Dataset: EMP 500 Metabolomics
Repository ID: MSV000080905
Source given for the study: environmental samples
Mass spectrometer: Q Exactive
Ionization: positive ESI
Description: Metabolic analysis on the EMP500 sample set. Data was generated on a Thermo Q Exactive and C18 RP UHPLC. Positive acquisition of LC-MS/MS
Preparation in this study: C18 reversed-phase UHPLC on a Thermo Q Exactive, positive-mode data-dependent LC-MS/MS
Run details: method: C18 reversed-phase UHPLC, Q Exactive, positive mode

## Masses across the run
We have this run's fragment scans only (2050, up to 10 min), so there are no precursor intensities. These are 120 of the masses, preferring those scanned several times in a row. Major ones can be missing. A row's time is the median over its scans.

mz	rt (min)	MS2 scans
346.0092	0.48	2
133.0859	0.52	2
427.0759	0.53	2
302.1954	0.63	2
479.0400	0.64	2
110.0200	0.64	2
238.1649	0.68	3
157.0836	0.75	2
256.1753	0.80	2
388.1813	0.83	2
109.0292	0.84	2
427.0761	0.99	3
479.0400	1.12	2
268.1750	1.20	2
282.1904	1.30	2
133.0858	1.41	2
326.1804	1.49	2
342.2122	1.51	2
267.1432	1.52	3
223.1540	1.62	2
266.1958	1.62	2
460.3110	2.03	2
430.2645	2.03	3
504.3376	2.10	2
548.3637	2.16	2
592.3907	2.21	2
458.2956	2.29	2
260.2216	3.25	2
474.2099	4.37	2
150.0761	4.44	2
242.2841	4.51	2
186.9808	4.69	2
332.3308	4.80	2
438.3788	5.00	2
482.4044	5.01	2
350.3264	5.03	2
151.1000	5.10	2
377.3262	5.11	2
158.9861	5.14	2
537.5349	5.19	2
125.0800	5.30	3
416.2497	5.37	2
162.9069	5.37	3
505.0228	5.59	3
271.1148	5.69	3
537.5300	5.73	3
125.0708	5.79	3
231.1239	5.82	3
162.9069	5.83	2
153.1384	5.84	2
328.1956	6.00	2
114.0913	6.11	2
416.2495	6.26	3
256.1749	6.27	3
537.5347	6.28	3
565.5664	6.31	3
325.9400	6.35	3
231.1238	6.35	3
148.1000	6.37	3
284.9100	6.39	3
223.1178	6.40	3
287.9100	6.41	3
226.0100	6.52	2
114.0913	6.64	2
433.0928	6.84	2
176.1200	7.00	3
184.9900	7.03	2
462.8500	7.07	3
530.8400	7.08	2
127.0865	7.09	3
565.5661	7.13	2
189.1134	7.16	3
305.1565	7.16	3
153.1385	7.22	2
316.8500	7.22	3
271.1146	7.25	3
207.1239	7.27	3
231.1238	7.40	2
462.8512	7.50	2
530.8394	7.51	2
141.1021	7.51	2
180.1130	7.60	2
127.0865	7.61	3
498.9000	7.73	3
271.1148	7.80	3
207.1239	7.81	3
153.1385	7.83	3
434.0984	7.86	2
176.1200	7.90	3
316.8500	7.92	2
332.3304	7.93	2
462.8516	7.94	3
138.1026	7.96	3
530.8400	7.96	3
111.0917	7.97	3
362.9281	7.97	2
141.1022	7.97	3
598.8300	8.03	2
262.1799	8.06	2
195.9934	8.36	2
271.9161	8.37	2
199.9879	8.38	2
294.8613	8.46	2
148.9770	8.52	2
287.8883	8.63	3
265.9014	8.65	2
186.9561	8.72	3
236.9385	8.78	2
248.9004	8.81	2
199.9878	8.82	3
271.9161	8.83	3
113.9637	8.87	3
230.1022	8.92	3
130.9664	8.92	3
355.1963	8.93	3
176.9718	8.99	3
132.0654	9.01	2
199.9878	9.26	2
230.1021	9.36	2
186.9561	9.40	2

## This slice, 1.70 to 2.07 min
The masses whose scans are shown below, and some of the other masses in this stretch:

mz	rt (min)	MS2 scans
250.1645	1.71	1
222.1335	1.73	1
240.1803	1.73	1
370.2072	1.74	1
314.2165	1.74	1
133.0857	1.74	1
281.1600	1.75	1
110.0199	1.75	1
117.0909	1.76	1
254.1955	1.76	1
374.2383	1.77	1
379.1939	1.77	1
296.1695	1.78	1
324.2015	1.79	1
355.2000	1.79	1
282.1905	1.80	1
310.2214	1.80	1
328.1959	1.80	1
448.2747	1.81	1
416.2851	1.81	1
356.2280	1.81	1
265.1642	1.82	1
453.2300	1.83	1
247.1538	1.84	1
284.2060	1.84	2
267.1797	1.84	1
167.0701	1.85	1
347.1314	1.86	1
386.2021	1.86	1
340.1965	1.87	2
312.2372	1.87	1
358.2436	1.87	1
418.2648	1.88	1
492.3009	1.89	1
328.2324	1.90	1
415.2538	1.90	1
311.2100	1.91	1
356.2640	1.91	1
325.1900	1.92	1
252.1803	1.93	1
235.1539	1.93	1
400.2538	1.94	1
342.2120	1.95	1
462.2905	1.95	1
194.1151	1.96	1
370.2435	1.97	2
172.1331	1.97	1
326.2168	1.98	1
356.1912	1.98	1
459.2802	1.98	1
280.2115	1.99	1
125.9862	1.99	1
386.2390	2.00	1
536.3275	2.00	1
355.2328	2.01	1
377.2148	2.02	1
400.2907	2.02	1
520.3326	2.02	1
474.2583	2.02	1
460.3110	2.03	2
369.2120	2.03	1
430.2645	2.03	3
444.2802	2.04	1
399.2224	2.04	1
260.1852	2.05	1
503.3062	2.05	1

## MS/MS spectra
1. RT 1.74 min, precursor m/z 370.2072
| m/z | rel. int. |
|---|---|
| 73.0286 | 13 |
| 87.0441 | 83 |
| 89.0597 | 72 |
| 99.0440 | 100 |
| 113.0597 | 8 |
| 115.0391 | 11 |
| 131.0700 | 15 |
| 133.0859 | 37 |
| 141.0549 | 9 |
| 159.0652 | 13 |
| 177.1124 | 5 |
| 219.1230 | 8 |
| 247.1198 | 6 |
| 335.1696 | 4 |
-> Ion C15H32NO9+, likely [M+NH4]+ of C15H28O9; structure open. Confidence 0.99.
Peak formulas, by exact mass:
- 73.0286: C3H5O2+
- 87.0441: C4H7O2+
- 89.0597: C4H9O2+
- 99.0440: C5H7O2+
- 113.0597: C6H9O2+
- 115.0391: C5H7O3+
- 131.0700: C6H11O3+
- 141.0549: C7H9O3+
- 159.0652: C7H11O4+
- 177.1124: C8H17O4+
- 219.1230: C10H19O5+
- 335.1696: C15H27O8+ (loss of H2O + NH3)

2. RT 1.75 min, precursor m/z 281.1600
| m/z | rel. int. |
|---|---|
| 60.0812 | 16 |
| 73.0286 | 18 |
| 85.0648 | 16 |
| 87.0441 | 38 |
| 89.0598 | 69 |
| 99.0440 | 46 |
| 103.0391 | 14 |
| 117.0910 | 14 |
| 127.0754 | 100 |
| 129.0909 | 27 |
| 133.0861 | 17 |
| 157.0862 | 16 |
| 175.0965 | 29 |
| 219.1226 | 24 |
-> Ion C12H25O7+, likely [M+H]+ of C12H24O7; structure open. Confidence 0.94.
Peak formulas, by exact mass:
- 73.0286: C3H5O2+
- 85.0648: C5H9O+
- 87.0441: C4H7O2+
- 89.0598: C4H9O2+
- 99.0440: C5H7O2+
- 103.0391: C4H7O3+
- 117.0910: C6H13O2+
- 127.0754: C7H11O2+
- 129.0909: C7H13O2+
- 175.0965: C8H15O4+
- 219.1226: C10H19O5+ (loss of C2H6O2)

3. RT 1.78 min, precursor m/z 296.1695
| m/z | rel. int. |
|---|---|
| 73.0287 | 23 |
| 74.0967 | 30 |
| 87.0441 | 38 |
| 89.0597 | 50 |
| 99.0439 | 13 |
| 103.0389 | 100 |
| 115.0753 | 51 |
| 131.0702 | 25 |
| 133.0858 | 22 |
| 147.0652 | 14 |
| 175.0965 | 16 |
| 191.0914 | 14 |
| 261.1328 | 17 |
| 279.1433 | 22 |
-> Composition C12H26NO7+; not identified further. Confidence 0.98.
Peak formulas, by exact mass:
- 73.0287: C3H5O2+
- 87.0441: C4H7O2+
- 89.0597: C4H9O2+
- 99.0439: C5H7O2+
- 103.0389: C4H7O3+
- 115.0753: C6H11O2+
- 131.0702: C6H11O3+
- 147.0652: C6H11O4+
- 175.0965: C8H15O4+
- 191.0914: C8H15O5+
- 261.1328: C12H21O6+ (loss of H2O + NH3)
- 279.1433: C12H23O7+ (loss of NH3)

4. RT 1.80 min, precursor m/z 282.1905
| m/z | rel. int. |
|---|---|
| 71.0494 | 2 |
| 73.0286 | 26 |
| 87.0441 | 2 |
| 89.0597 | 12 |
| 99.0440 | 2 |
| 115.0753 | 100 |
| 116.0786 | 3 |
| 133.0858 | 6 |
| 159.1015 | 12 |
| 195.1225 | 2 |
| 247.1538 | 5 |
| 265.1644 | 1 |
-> Ion C12H28NO6+, likely [M+NH4]+ of C12H24O6; structure open. Confidence 0.98.
Peak formulas, by exact mass:
- 73.0286: C3H5O2+
- 89.0597: C4H9O2+
- 115.0753: C6H11O2+
- 247.1538: C12H23O5+ (loss of H2O + NH3)
Chance of each structure for C12H24O6 [M+NH4]+:
- 2-[2-[2-(2-hydroxyethoxy)ethoxy]ethoxy]ethyl butanoate, CCCC(=O)OCCOCCOCCOCCO (26%)
- CC(=O)CCOCCOCCOCCOCCO (13%)
- CC(C)C(=O)OCCOCCOCCOCCO (13%)
- other (48%)

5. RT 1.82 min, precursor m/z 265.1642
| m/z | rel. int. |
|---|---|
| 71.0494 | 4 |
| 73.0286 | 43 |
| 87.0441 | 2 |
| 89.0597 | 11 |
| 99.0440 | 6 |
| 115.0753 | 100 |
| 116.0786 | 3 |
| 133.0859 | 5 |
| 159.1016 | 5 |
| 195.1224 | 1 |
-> Elutes with scan 4, and together they fit one molecule, C12H24O6, as [M+NH4]+ there and [M+H]+ here. That would make the ion C12H25O6+.
Peak formulas, by exact mass:
- 73.0286: C3H5O2+
- 89.0597: C4H9O2+
- 99.0440: C5H7O2+
- 115.0753: C6H11O2+
- 159.1016: C8H15O3+

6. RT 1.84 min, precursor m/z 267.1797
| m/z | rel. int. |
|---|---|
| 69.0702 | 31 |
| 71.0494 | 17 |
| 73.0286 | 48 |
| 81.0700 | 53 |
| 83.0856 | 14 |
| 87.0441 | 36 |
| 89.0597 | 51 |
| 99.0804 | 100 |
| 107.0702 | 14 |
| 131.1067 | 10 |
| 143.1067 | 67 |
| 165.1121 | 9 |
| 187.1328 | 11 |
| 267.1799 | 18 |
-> Composition C12H27O6+; not identified further. Confidence 1.00.
Peak formulas, by exact mass:
- 69.0702: C5H9+
- 71.0494: C4H7O+
- 73.0286: C3H5O2+
- 81.0700: C6H9+
- 83.0856: C6H11+
- 87.0441: C4H7O2+
- 89.0597: C4H9O2+
- 99.0804: C6H11O+
- 107.0702: C4H11O3+
- 131.1067: C7H15O2+
- 143.1067: C8H15O2+
- 165.1121: C7H17O4+
- 187.1328: C10H19O3+
- 267.1799: C12H27O6+ (precursor)

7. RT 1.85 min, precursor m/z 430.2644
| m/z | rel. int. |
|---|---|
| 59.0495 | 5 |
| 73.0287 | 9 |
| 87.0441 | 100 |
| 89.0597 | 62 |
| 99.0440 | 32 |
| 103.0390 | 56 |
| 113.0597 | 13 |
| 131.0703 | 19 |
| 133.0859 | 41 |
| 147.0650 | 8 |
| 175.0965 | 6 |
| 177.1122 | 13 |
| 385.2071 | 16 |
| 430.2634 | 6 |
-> [M+NH4]+ of C18H36O10; best candidate, uncertain: CCOC(=O)COCCOCCOCCOCCOCCOCCOCCO. Confidence 0.66. Likely class: Carboxylic acids and derivatives.
Peak formulas, by exact mass:
- 59.0495: C3H7O+
- 73.0287: C3H5O2+
- 87.0441: C4H7O2+
- 89.0597: C4H9O2+
- 99.0440: C5H7O2+
- 103.0390: C4H7O3+
- 113.0597: C6H9O2+
- 131.0703: C6H11O3+
- 147.0650: C6H11O4+
- 175.0965: C8H15O4+
- 177.1122: C8H17O4+
- 385.2071: C16H33O10+ (loss of C2H7N)
- 430.2634: C18H40NO10+ (precursor)
Chance of each structure for C18H36O10 [M+NH4]+:
- CCOC(=O)COCCOCCOCCOCCOCCOCCOCCO (66%)
- COC(=O)CCOCCOCCOCCOCCOCCOCCOCCO (5%)
- other (29%)

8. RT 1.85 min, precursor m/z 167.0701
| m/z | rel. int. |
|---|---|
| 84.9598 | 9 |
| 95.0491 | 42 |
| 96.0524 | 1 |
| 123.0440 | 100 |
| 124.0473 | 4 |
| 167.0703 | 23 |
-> Composition C9H11O3+; not identified further. May be an in-source fragment. Confidence 1.00.
Peak formulas, by exact mass:
- 95.0491: C6H7O+ (loss of C3H4O2)
- 123.0440: C7H7O2+ (loss of C2H4O)
- 167.0703: C9H11O3+ (precursor)

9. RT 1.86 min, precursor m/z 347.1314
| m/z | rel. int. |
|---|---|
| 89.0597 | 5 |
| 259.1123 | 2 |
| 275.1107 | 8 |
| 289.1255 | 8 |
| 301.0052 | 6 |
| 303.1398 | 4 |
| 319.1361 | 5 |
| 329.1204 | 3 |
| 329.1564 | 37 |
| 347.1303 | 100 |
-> Composition C13H24NaO9+; not identified further. A better scan would help confirm this.

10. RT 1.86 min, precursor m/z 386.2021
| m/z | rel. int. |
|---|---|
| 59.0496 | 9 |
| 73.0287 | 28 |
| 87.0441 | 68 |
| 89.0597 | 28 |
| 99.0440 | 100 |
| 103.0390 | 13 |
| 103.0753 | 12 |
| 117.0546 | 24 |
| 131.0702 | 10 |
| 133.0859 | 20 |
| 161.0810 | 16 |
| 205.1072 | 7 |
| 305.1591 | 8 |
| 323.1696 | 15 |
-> Ion C15H32NO10+, likely [M+NH4]+ of C15H28O10; structure open. Confidence 0.93. Likely class: Carboxylic acids and derivatives.
Peak formulas, by exact mass:
- 59.0496: C3H7O+
- 73.0287: C3H5O2+
- 87.0441: C4H7O2+
- 89.0597: C4H9O2+
- 99.0440: C5H7O2+
- 103.0390: C4H7O3+
- 103.0753: C5H11O2+
- 117.0546: C5H9O3+
- 131.0702: C6H11O3+
- 161.0810: C7H13O4+
- 205.1072: C9H17O5+
- 305.1591: C14H25O7+
- 323.1696: C14H27O8+ (loss of CH5NO2)

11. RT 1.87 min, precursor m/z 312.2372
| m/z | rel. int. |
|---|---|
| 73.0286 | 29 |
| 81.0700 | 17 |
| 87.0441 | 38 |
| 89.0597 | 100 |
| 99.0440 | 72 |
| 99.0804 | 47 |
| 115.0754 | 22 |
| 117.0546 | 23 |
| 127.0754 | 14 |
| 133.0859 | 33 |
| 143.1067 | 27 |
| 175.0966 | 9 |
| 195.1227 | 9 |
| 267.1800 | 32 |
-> Ion formula probably C14H34NO6+. This spectrum alone may not be enough to confirm it. Confidence 0.53.
Peak formulas, by exact mass:
- 73.0286: C3H5O2+
- 81.0700: C6H9+
- 87.0441: C4H7O2+
- 89.0597: C4H9O2+
- 99.0440: C5H7O2+
- 99.0804: C6H11O+
- 115.0754: C6H11O2+
- 117.0546: C5H9O3+
- 127.0754: C7H11O2+
- 143.1067: C8H15O2+
- 195.1227: C8H19O5+
- 267.1800: C12H27O6+ (loss of C2H7N)

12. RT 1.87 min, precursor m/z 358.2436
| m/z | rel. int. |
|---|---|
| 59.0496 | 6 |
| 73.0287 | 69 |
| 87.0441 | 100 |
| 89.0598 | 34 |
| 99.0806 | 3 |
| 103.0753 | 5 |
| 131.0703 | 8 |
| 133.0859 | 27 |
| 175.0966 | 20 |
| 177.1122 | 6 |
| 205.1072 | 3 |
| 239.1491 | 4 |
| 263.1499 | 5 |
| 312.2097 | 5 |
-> Ion C15H36NO8+, likely [M+NH4]+ of C15H32O8; structure open. Confidence 0.89. Likely class: Organooxygen compounds. A better scan would help confirm this.
Peak formulas, by exact mass:
- 59.0496: C3H7O+
- 73.0287: C3H5O2+
- 87.0441: C4H7O2+
- 89.0598: C4H9O2+
- 103.0753: C5H11O2+
- 131.0703: C6H11O3+
- 175.0966: C8H15O4+
- 177.1122: C8H17O4+
- 263.1499: C12H23O6+
Chance of each structure for C15H32O8 [M+NH4]+:
- COCCOCCOCCOCCOCCOCCOCCO (19%)
- OCCCOCCOCCOCCOCCOCCOCCO (17%)
- CC(O)COCCOCCOCCOCCOCCOCCO (6%)
- other (58%)

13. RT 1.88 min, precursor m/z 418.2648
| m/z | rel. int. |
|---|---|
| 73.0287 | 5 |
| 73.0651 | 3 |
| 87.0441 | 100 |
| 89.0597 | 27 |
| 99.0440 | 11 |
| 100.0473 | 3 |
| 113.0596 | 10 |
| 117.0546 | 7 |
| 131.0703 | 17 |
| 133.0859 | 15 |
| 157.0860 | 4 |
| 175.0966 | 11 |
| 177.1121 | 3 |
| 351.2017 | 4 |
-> Tentatively COC(O)COCCOCCOCCOCCOCCOCCOCCO or a related isomer (C17H36O10, [M+NH4]+). Confidence 0.50.
Peak formulas, by exact mass:
- 73.0287: C3H5O2+
- 87.0441: C4H7O2+
- 89.0597: C4H9O2+
- 99.0440: C5H7O2+
- 113.0596: C6H9O2+
- 117.0546: C5H9O3+
- 131.0703: C6H11O3+
- 175.0966: C8H15O4+
- 351.2017: C16H31O8+
Chance of each structure for C17H36O10 [M+NH4]+:
- COC(O)COCCOCCOCCOCCOCCOCCOCCO (17%)
- other (83%)

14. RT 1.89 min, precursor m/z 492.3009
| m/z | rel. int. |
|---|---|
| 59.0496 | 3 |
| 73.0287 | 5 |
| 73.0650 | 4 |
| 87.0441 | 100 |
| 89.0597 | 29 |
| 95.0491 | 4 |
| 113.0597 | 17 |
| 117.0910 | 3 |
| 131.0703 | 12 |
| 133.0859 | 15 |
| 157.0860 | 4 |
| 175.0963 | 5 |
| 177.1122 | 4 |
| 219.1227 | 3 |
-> Tentatively OCCOCCOCCOCCOCCOOCCOCCOCCOCCOCCO or a related isomer (C20H42O12, [M+NH4]+). Confidence 0.52. Likely class: Organooxygen compounds.
Peak formulas, by exact mass:
- 73.0287: C3H5O2+
- 87.0441: C4H7O2+
- 89.0597: C4H9O2+
- 95.0491: C6H7O+
- 113.0597: C6H9O2+
- 131.0703: C6H11O3+
- 175.0963: C8H15O4+
Chance of each structure for C20H42O12 [M+NH4]+:
- OCCOCCOCCOCCOCCOOCCOCCOCCOCCOCCO (20%)
- other (80%)

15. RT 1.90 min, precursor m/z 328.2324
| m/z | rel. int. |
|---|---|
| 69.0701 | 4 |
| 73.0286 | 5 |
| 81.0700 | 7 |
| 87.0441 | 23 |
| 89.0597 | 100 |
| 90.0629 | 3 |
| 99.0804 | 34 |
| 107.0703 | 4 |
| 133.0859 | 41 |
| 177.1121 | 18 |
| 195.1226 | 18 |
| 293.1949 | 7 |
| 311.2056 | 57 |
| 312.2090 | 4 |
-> Ion C14H34NO7+, likely [M+NH4]+ of C14H30O7; structure open. Confidence 1.00.
Peak formulas, by exact mass:
- 73.0286: C3H5O2+
- 81.0700: C6H9+
- 87.0441: C4H7O2+
- 89.0597: C4H9O2+
- 99.0804: C6H11O+
- 107.0703: C4H11O3+
- 177.1121: C8H17O4+
- 195.1226: C8H19O5+
- 293.1949: C14H29O6+ (loss of H2O + NH3)
- 311.2056: C14H31O7+ (loss of NH3)

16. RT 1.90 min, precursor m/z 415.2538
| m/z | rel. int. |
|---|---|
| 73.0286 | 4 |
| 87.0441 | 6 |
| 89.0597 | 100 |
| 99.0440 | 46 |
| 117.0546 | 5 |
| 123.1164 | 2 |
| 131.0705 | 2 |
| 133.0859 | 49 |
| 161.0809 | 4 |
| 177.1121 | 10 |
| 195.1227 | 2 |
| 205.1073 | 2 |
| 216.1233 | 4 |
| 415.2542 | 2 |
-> [M+H]+ of C18H38O10; best candidate, uncertain: Nonaethylene glycol, OCCOCCOCCOCCOCCOCCOCCOCCOCCO. Confidence 0.63. Likely class: Organooxygen compounds.
Peak formulas, by exact mass:
- 87.0441: C4H7O2+
- 89.0597: C4H9O2+
- 99.0440: C5H7O2+
- 117.0546: C5H9O3+
- 177.1121: C8H17O4+
- 415.2542: C18H39O10+ (precursor)
Chance of each structure for C18H38O10 [M+H]+:
- Nonaethylene glycol, OCCOCCOCCOCCOCCOCCOCCOCCOCCO (63%)
- other (37%)

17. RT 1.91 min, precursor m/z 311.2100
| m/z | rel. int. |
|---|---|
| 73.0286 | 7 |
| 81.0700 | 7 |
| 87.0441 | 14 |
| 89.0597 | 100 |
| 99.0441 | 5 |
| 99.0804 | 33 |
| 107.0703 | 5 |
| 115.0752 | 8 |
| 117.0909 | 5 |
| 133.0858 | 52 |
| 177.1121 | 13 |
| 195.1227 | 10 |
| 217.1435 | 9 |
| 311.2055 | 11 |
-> Low-mass fragments fit 99.0804 C6H11O+, 89.0597 C4H9O2+, 87.0441 C4H7O2+, 81.0700 C6H9+, 73.0286 C3H5O2+. Possible markers: 89.0597 (polyethylene glycol unit). No formula scored well. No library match.

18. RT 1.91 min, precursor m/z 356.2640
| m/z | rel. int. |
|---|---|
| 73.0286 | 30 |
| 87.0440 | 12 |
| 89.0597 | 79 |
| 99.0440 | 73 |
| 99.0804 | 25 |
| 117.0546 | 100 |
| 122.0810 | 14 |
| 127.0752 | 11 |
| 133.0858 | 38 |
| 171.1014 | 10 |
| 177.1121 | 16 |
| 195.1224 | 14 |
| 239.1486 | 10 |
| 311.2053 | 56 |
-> Ion C16H38NO7+, likely [M+NH4]+ of C16H34O7; structure open. Confidence 0.75.
Peak formulas, by exact mass:
- 73.0286: C3H5O2+
- 87.0440: C4H7O2+
- 89.0597: C4H9O2+
- 99.0440: C5H7O2+
- 99.0804: C6H11O+
- 117.0546: C5H9O3+
- 127.0752: C7H11O2+
- 171.1014: C9H15O3+
- 177.1121: C8H17O4+
- 195.1224: C8H19O5+
- 239.1486: C10H23O6+
- 311.2053: C14H31O7+ (loss of C2H7N)

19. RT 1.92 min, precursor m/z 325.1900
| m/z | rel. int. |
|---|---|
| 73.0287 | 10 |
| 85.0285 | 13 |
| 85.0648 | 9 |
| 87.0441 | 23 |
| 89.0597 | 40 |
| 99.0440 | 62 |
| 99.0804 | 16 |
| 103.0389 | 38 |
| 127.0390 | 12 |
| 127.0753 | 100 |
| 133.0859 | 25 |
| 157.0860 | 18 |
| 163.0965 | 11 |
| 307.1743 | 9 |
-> Low-mass fragments fit 127.0753 C7H11O2+, 103.0389 C4H7O3+, 99.0804 C6H11O+, 99.0440 C5H7O2+, 89.0597 C4H9O2+, 87.0441 C4H7O2+, 85.0648 C5H9O+, 85.0285 C4H5O2+, 73.0287 C3H5O2+. Possible markers: 89.0597 (polyethylene glycol unit). No formula scored well. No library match.

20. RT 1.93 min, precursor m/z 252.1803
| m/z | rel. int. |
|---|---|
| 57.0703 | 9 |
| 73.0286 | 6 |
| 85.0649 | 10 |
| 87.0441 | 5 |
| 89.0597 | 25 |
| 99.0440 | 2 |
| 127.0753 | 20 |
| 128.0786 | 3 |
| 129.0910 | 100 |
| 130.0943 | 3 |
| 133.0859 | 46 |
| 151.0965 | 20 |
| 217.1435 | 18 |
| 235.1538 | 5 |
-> Ion C11H26NO5+, likely [M+NH4]+ of C11H22O5; structure open. Confidence 0.99. Likely class: Organooxygen compounds.
Peak formulas, by exact mass:
- 57.0703: C4H9+
- 73.0286: C3H5O2+
- 85.0649: C5H9O+
- 87.0441: C4H7O2+
- 89.0597: C4H9O2+
- 127.0753: C7H11O2+
- 129.0910: C7H13O2+
- 151.0965: C6H15O4+
- 217.1435: C11H21O4+ (loss of H2O + NH3)
- 235.1538: C11H23O5+ (loss of NH3)
Chance of each structure for C11H22O5 [M+NH4]+:
- 2-[2-(2-hydroxyethoxy)ethoxy]ethyl 2-methylbutanoate, CCC(C)C(=O)OCCOCCOCCO (6%)
- CC(C)C(=O)COCCOCCOCCO (in silico) (5%)
- other (89%)

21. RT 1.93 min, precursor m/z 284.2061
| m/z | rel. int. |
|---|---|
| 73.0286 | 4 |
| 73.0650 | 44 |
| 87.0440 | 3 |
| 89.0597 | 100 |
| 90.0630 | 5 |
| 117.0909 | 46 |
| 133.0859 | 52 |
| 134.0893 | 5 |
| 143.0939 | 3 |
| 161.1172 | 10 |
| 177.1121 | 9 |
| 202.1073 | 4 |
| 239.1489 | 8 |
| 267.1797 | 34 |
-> [M+NH4]+ of C12H26O6; best candidate, uncertain: 3,6,9,12,15-Pentaoxaheptadecan-1-ol, CCOCCOCCOCCOCCOCCO. Confidence 0.62. Likely class: Organooxygen compounds.
Peak formulas, by exact mass:
- 73.0650: C4H9O+
- 89.0597: C4H9O2+
- 117.0909: C6H13O2+
- 239.1489: C10H23O6+ (loss of C2H7N)
- 267.1797: C12H27O6+ (loss of NH3)
Chance of each structure for C12H26O6 [M+NH4]+:
- 3,6,9,12,15-Pentaoxaheptadecan-1-ol, CCOCCOCCOCCOCCOCCO (62%)
- other (38%)

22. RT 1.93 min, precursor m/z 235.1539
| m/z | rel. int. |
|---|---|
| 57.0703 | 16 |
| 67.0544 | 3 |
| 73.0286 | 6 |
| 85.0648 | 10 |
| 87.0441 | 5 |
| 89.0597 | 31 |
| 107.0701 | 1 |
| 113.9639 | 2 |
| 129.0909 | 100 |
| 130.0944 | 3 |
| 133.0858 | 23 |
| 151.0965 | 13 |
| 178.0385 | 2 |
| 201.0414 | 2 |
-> Appears at about the same time as scan 20, and together they fit one molecule, C11H22O5, as [M+NH4]+ there and [M+H]+ here. So this ion is probably C11H23O5+.
Peak formulas, by exact mass:
- 57.0703: C4H9+
- 73.0286: C3H5O2+
- 85.0648: C5H9O+
- 87.0441: C4H7O2+
- 89.0597: C4H9O2+
- 129.0909: C7H13O2+
- 151.0965: C6H15O4+ (loss of C5H8O)

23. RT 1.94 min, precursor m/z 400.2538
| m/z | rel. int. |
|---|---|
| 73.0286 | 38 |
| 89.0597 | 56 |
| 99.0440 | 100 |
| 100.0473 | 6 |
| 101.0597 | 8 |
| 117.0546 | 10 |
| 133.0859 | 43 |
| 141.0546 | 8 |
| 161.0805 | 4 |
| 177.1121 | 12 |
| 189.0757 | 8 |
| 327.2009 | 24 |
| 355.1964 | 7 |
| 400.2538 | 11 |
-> [M+NH4]+ of C17H34O9; best candidate, uncertain: CCOC(=O)CCOCCOCCOCCOCCOCCOCCO. Confidence 0.55.
Peak formulas, by exact mass:
- 73.0286: C3H5O2+
- 89.0597: C4H9O2+
- 99.0440: C5H7O2+
- 101.0597: C5H9O2+
- 117.0546: C5H9O3+
- 141.0546: C7H9O3+
- 161.0805: C7H13O4+
- 177.1121: C8H17O4+
- 189.0757: C8H13O5+
- 327.2009: C14H31O8+ (loss of C3H7NO)
- 355.1964: C15H31O9+ (loss of C2H7N)
- 400.2538: C17H38NO9+ (precursor)
Chance of each structure for C17H34O9 [M+NH4]+:
- CCOC(=O)CCOCCOCCOCCOCCOCCOCCO (55%)
- other (45%)

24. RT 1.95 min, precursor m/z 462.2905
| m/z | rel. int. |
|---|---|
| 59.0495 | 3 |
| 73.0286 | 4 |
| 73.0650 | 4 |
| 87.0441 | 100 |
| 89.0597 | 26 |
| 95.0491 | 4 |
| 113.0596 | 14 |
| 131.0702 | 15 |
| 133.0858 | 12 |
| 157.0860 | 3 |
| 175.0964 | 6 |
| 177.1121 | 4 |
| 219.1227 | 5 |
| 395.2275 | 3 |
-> Ion C19H44NO11+, likely [M+NH4]+ of C19H40O11; structure open. Confidence 0.75. Likely class: Organooxygen compounds.
Peak formulas, by exact mass:
- 73.0286: C3H5O2+
- 87.0441: C4H7O2+
- 89.0597: C4H9O2+
- 95.0491: C6H7O+
- 113.0596: C6H9O2+
- 131.0702: C6H11O3+
- 175.0964: C8H15O4+
- 219.1227: C10H19O5+
Chance of each structure for C19H40O11 [M+NH4]+:
- COC(O)COCCOCCOCCOCCOCCOCCOCCOCCO (18%)
- OCCOCCOCCOCCOCCOCCOCCOCCOCCOCO (5%)
- other (77%)

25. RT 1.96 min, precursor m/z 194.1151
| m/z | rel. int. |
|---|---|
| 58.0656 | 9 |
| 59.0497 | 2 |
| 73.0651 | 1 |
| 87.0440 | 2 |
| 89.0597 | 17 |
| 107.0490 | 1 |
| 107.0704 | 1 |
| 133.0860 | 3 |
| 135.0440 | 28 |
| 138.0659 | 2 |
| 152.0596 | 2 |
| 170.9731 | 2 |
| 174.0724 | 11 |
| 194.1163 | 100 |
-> Composition C9H17NNaO2+; not identified further. This ion alone may not settle the call.

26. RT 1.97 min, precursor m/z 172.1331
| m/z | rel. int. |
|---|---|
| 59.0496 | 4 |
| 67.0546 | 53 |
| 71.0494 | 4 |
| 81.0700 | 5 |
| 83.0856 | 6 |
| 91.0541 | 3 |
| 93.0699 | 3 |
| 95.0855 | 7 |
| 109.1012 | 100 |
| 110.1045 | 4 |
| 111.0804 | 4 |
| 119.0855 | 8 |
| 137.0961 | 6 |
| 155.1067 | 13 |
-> Composition C9H18NO2+; not identified further. Confidence 1.00.
Peak formulas, by exact mass:
- 59.0496: C3H7O+
- 67.0546: C5H7+
- 81.0700: C6H9+ (loss of C3H9NO2)
- 83.0856: C6H11+ (loss of C3H7NO2)
- 95.0855: C7H11+ (loss of C2H7NO2)
- 109.1012: C8H13+ (loss of CH5NO2)
- 119.0855: C9H11+ (loss of 2 H2O + NH3)
- 137.0961: C9H13O+ (loss of H2O + NH3)
- 155.1067: C9H15O2+ (loss of NH3)

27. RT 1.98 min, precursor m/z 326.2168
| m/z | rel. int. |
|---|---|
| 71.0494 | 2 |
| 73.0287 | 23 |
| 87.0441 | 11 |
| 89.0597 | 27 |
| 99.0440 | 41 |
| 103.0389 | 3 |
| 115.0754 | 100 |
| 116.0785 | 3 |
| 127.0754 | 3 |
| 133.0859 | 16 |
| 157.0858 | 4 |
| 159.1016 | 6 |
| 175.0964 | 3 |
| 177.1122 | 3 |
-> Ion C14H32NO7+, likely [M+NH4]+ of C14H28O7; structure open. Confidence 0.96.
Peak formulas, by exact mass:
- 73.0287: C3H5O2+
- 87.0441: C4H7O2+
- 89.0597: C4H9O2+
- 99.0440: C5H7O2+
- 115.0754: C6H11O2+
- 159.1016: C8H15O3+
Chance of each structure for C14H28O7 [M+NH4]+:
- CC(=O)CCOCCOCCOCCOCCOCCO (41%)
- C=COCCOCCOCCOCCOCCOCCO (26%)
- CCCC(=O)OCCOCCOCCOCCOCCO (3%)
- other (30%)

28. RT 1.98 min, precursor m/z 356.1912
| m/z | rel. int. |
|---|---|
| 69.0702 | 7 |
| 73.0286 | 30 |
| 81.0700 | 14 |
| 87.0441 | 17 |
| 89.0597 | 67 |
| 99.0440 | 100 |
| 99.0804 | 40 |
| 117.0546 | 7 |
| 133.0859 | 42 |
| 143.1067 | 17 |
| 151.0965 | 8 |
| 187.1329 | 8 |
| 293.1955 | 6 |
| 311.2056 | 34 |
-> Ion formula probably C14H30NO9+. This spectrum alone may not be enough to confirm it. Confidence 0.52.
Peak formulas, by exact mass:
- 69.0702: C5H9+
- 73.0286: C3H5O2+
- 81.0700: C6H9+
- 87.0441: C4H7O2+
- 89.0597: C4H9O2+
- 99.0440: C5H7O2+
- 99.0804: C6H11O+
- 117.0546: C5H9O3+
- 143.1067: C8H15O2+
- 151.0965: C6H15O4+
- 187.1329: C10H19O3+
Chance of each structure for C14H26O9 [M+NH4]+:
- CCOC(=O)COCCOCCOCCOCCOCC(=O)O (10%)
- other (90%)

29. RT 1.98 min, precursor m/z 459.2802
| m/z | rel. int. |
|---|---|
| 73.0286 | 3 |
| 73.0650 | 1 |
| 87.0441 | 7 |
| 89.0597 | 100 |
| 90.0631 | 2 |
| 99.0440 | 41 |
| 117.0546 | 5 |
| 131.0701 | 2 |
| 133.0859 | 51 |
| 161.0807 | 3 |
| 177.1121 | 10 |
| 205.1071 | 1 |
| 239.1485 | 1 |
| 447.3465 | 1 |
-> [M+H]+ of C20H42O11, probably decaethylene glycol, OCCOCCOCCOCCOCCOCCOCCOCCOCCOCCO. Confidence 0.76. Likely class: Organooxygen compounds.
Peak formulas, by exact mass:
- 87.0441: C4H7O2+
- 89.0597: C4H9O2+
- 99.0440: C5H7O2+
- 117.0546: C5H9O3+
- 177.1121: C8H17O4+
Chance of each structure for C20H42O11 [M+H]+:
- decaethylene glycol, OCCOCCOCCOCCOCCOCCOCCOCCOCCOCCO (76%)
- other (24%)

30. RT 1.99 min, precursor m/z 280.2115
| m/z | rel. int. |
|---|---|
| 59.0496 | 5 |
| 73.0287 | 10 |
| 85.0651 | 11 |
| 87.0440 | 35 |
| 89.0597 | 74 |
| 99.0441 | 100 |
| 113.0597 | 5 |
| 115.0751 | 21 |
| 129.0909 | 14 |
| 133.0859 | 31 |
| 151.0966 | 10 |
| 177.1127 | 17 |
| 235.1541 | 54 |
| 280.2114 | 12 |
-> Ion C13H30NO5+, likely [M+NH4]+ of C13H26O5; structure open. Confidence 0.80.
Peak formulas, by exact mass:
- 59.0496: C3H7O+
- 73.0287: C3H5O2+
- 85.0651: C5H9O+
- 87.0440: C4H7O2+
- 89.0597: C4H9O2+
- 99.0441: C5H7O2+
- 113.0597: C6H9O2+
- 115.0751: C6H11O2+
- 129.0909: C7H13O2+
- 151.0966: C6H15O4+
- 177.1127: C8H17O4+
- 235.1541: C11H23O5+ (loss of C2H7N)
- 280.2114: C13H30NO5+ (precursor)

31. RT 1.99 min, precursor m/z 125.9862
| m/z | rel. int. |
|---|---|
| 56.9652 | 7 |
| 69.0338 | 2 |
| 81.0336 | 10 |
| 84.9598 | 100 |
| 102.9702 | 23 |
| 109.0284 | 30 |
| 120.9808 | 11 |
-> Reads as calcium adduct ion (CaC3H4NO2+). Confidence 0.65.

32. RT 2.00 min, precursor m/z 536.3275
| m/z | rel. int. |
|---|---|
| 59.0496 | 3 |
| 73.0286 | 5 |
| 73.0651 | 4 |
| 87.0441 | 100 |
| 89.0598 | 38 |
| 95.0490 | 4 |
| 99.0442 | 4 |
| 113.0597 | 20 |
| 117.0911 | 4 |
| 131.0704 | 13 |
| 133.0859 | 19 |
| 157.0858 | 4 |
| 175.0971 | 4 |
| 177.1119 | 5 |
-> Ion C22H50NO13+, likely [M+NH4]+ of C22H46O13; structure open. Confidence 0.84. Likely class: Organooxygen compounds.
Peak formulas, by exact mass:
- 73.0286: C3H5O2+
- 73.0651: C4H9O+
- 87.0441: C4H7O2+
- 89.0598: C4H9O2+
- 113.0597: C6H9O2+
- 131.0704: C6H11O3+
- 157.0858: C8H13O3+
- 177.1119: C8H17O4+

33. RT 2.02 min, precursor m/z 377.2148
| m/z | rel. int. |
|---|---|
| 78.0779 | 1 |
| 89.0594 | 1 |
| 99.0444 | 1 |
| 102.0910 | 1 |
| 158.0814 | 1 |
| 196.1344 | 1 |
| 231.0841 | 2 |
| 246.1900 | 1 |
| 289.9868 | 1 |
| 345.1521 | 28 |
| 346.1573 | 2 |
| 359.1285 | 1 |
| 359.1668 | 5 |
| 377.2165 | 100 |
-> Composition C16H34NaO8+; not identified further. This ion alone may not settle the call.

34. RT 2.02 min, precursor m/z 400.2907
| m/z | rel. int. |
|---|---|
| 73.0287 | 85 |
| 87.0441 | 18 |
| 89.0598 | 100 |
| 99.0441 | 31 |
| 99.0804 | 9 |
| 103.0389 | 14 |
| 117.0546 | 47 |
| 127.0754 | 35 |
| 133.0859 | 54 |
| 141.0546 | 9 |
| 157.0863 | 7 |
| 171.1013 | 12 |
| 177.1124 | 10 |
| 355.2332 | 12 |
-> Ion C18H42NO8+, likely [M+NH4]+ of C18H38O8; structure open. A better scan would help confirm this. Confidence 0.82.
Peak formulas, by exact mass:
- 73.0287: C3H5O2+
- 87.0441: C4H7O2+
- 89.0598: C4H9O2+
- 99.0441: C5H7O2+
- 99.0804: C6H11O+
- 103.0389: C4H7O3+
- 117.0546: C5H9O3+
- 127.0754: C7H11O2+
- 141.0546: C7H9O3+
- 157.0863: C8H13O3+
- 171.1013: C9H15O3+
- 177.1124: C8H17O4+
- 355.2332: C16H35O8+ (loss of C2H7N)

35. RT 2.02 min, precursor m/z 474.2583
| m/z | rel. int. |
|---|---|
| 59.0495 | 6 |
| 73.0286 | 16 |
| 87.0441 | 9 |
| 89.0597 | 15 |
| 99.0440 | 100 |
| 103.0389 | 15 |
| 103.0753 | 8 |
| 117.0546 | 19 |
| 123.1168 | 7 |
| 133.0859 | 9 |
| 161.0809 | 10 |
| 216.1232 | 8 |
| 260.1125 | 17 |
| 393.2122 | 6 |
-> Low-mass fragments fit 123.1168 C9H15+, 117.0546 C5H9O3+, 103.0753 C5H11O2+, 103.0389 C4H7O3+, 99.0440 C5H7O2+, 89.0597 C4H9O2+, 87.0441 C4H7O2+, 73.0286 C3H5O2+, 59.0495 C3H7O+. Possible markers: 89.0597 (polyethylene glycol unit). Tentative formulas, best first: C21H42NNaO7P+, score 0.13. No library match.

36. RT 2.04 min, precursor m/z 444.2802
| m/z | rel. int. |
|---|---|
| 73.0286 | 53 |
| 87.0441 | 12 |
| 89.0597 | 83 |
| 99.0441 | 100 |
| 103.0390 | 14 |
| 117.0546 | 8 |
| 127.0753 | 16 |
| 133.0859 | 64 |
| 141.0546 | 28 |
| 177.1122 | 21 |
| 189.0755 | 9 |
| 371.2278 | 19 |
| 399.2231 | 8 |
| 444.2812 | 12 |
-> Ion formula probably C19H42NO10+. Confidence 0.54.
Peak formulas, by exact mass:
- 73.0286: C3H5O2+
- 87.0441: C4H7O2+
- 89.0597: C4H9O2+
- 99.0441: C5H7O2+
- 103.0390: C4H7O3+
- 117.0546: C5H9O3+
- 127.0753: C7H11O2+
- 141.0546: C7H9O3+
- 177.1122: C8H17O4+
- 189.0755: C8H13O5+
- 371.2278: C16H35O9+ (loss of C3H7NO)
- 399.2231: C17H35O10+ (loss of C2H7N)
- 444.2812: C19H42NO10+ (precursor)
Chance of each structure for C19H38O10 [M+NH4]+:
- CCOC(=O)CCOCCOCCOCCOCCOCCOCCOCCO (39%)
- other (61%)

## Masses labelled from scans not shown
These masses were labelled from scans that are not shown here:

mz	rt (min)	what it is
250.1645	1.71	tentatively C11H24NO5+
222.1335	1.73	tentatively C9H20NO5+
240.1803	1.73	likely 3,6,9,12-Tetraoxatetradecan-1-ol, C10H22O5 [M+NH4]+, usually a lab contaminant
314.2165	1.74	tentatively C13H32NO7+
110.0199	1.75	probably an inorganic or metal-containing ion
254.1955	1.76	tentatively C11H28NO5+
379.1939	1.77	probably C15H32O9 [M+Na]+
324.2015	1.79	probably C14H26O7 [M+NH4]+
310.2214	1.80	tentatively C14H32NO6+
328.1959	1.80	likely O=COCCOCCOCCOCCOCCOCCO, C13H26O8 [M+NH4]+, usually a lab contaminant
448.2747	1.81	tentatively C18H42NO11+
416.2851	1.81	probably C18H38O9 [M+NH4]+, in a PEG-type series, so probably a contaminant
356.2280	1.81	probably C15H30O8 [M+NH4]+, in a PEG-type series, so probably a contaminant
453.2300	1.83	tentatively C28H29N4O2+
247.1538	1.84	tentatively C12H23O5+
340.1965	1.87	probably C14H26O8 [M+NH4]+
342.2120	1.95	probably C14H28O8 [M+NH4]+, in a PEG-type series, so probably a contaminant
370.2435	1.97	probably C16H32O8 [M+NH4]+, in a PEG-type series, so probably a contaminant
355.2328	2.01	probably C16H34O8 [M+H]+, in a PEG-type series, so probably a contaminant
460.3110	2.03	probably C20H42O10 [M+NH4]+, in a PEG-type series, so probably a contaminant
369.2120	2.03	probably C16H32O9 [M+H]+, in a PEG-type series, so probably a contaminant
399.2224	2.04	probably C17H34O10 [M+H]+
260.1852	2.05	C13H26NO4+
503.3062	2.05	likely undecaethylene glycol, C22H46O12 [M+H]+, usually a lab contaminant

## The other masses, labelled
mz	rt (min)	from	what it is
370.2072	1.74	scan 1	probably C15H28O9 [M+NH4]+
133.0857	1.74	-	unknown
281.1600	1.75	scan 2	probably C12H24O7 [M+H]+
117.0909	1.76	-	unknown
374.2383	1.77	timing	probably [M+NH4]+ of the molecule that gives 379.1939 (C15H32O9)
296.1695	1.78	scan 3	C12H26NO7+
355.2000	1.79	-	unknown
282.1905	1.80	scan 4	probably C12H24O6 [M+NH4]+, in a PEG-type series, so probably a contaminant
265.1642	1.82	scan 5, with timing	probably [M+H]+ of the molecule that gives 282.1905 (C12H24O6), in a PEG-type series, so probably a contaminant
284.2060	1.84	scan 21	tentatively 3,6,9,12,15-Pentaoxaheptadecan-1-ol, C12H26O6 [M+NH4]+, usually a lab contaminant
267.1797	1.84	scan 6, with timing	probably [M+H]+ of the molecule that gives 284.2060 (tentatively 3,6,9,12,15-Pentaoxaheptadecan-1-ol), usually a lab contaminant
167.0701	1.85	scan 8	C9H11O3+
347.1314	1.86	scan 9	probably C13H24NaO9+
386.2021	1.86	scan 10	probably C15H28O10 [M+NH4]+
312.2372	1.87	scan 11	tentatively C14H34NO6+, in a PEG-type series, so probably a contaminant
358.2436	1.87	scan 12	probably C15H32O8 [M+NH4]+
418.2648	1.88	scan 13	tentatively COC(O)COCCOCCOCCOCCOCCOCCOCCO or an isomer, C17H36O10 [M+NH4]+, usually a lab contaminant
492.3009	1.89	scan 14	tentatively OCCOCCOCCOCCOCCOOCCOCCOCCOCCOCCO or an isomer, C20H42O12 [M+NH4]+, usually a lab contaminant
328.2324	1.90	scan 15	probably C14H30O7 [M+NH4]+, in a PEG-type series, so probably a contaminant
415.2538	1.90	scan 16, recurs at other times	tentatively Nonaethylene glycol, C18H38O10 [M+H]+, usually a lab contaminant (perhaps background, or a peak's tail)
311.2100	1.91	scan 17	unknown
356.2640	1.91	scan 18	probably C16H34O7 [M+NH4]+, in a PEG-type series, so probably a contaminant
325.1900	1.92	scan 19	unknown
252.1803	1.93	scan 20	probably C11H22O5 [M+NH4]+
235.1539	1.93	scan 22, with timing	probably [M+H]+ of the molecule that gives 252.1803 (C11H22O5)
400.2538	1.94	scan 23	tentatively CCOC(=O)CCOCCOCCOCCOCCOCCOCCO, C17H34O9 [M+NH4]+, usually a lab contaminant
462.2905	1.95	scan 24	probably C19H40O11 [M+NH4]+
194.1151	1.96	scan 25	probably C9H17NNaO2+
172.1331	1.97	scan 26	C9H18NO2+
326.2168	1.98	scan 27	probably C14H28O7 [M+NH4]+, in a PEG-type series, so probably a contaminant
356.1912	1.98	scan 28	tentatively C14H30NO9+
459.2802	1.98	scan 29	likely decaethylene glycol, C20H42O11 [M+H]+, usually a lab contaminant
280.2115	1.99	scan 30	probably C13H26O5 [M+NH4]+
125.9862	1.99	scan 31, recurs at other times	probably a calcium adduct ion (perhaps background, or a peak's tail)
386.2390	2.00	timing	probably [M+NH4]+ of the molecule that gives 369.2120 (C16H32O9), in a PEG-type series, so probably a contaminant
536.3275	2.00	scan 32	probably C22H46O13 [M+NH4]+
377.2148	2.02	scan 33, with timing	probably [M+Na]+ of the molecule that gives 355.2328 (C16H34O8), in a PEG-type series, so probably a contaminant
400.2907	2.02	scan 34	probably C18H38O8 [M+NH4]+, in a PEG-type series, so probably a contaminant
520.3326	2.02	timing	probably [M+NH4]+ of the molecule that gives 503.3062 (likely undecaethylene glycol), usually a lab contaminant
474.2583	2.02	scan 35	unknown
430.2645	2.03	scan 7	tentatively CCOC(=O)COCCOCCOCCOCCOCCOCCOCCO, C18H36O10 [M+NH4]+, usually a lab contaminant
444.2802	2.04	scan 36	tentatively C19H42NO10+, in a PEG-type series, so probably a contaminant

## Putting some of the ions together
- At 1.77 min, 2 masses probably come from one molecule, C15H32O9: 379.1939 [M+Na]+ and 374.2383 [M+NH4]+.
- At 1.80 min, 2 masses probably come from one molecule, C12H24O6, in a PEG-type series, so probably a contaminant: 282.1905 [M+NH4]+ and 265.1642 [M+H]+.
- At 1.84 min, 2 masses probably come from one molecule, tentatively 3,6,9,12,15-Pentaoxaheptadecan-1-ol (C12H26O6), usually a lab contaminant: 284.2060 [M+NH4]+ and 267.1797 [M+H]+.
- At 1.93 min, 2 masses probably come from one molecule, C11H22O5: 252.1803 [M+NH4]+ and 235.1539 [M+H]+.
- At 2.01 min, 2 masses probably come from one molecule, C16H34O8, in a PEG-type series, so probably a contaminant: 355.2328 [M+H]+ and 377.2148 [M+Na]+.
- At 2.03 min, 2 masses probably come from one molecule, C16H32O9, in a PEG-type series, so probably a contaminant: 369.2120 [M+H]+ and 386.2390 [M+NH4]+.
- At 2.05 min, 2 masses probably come from one molecule, likely undecaethylene glycol (C22H46O12), usually a lab contaminant: 503.3062 [M+H]+ and 520.3326 [M+NH4]+.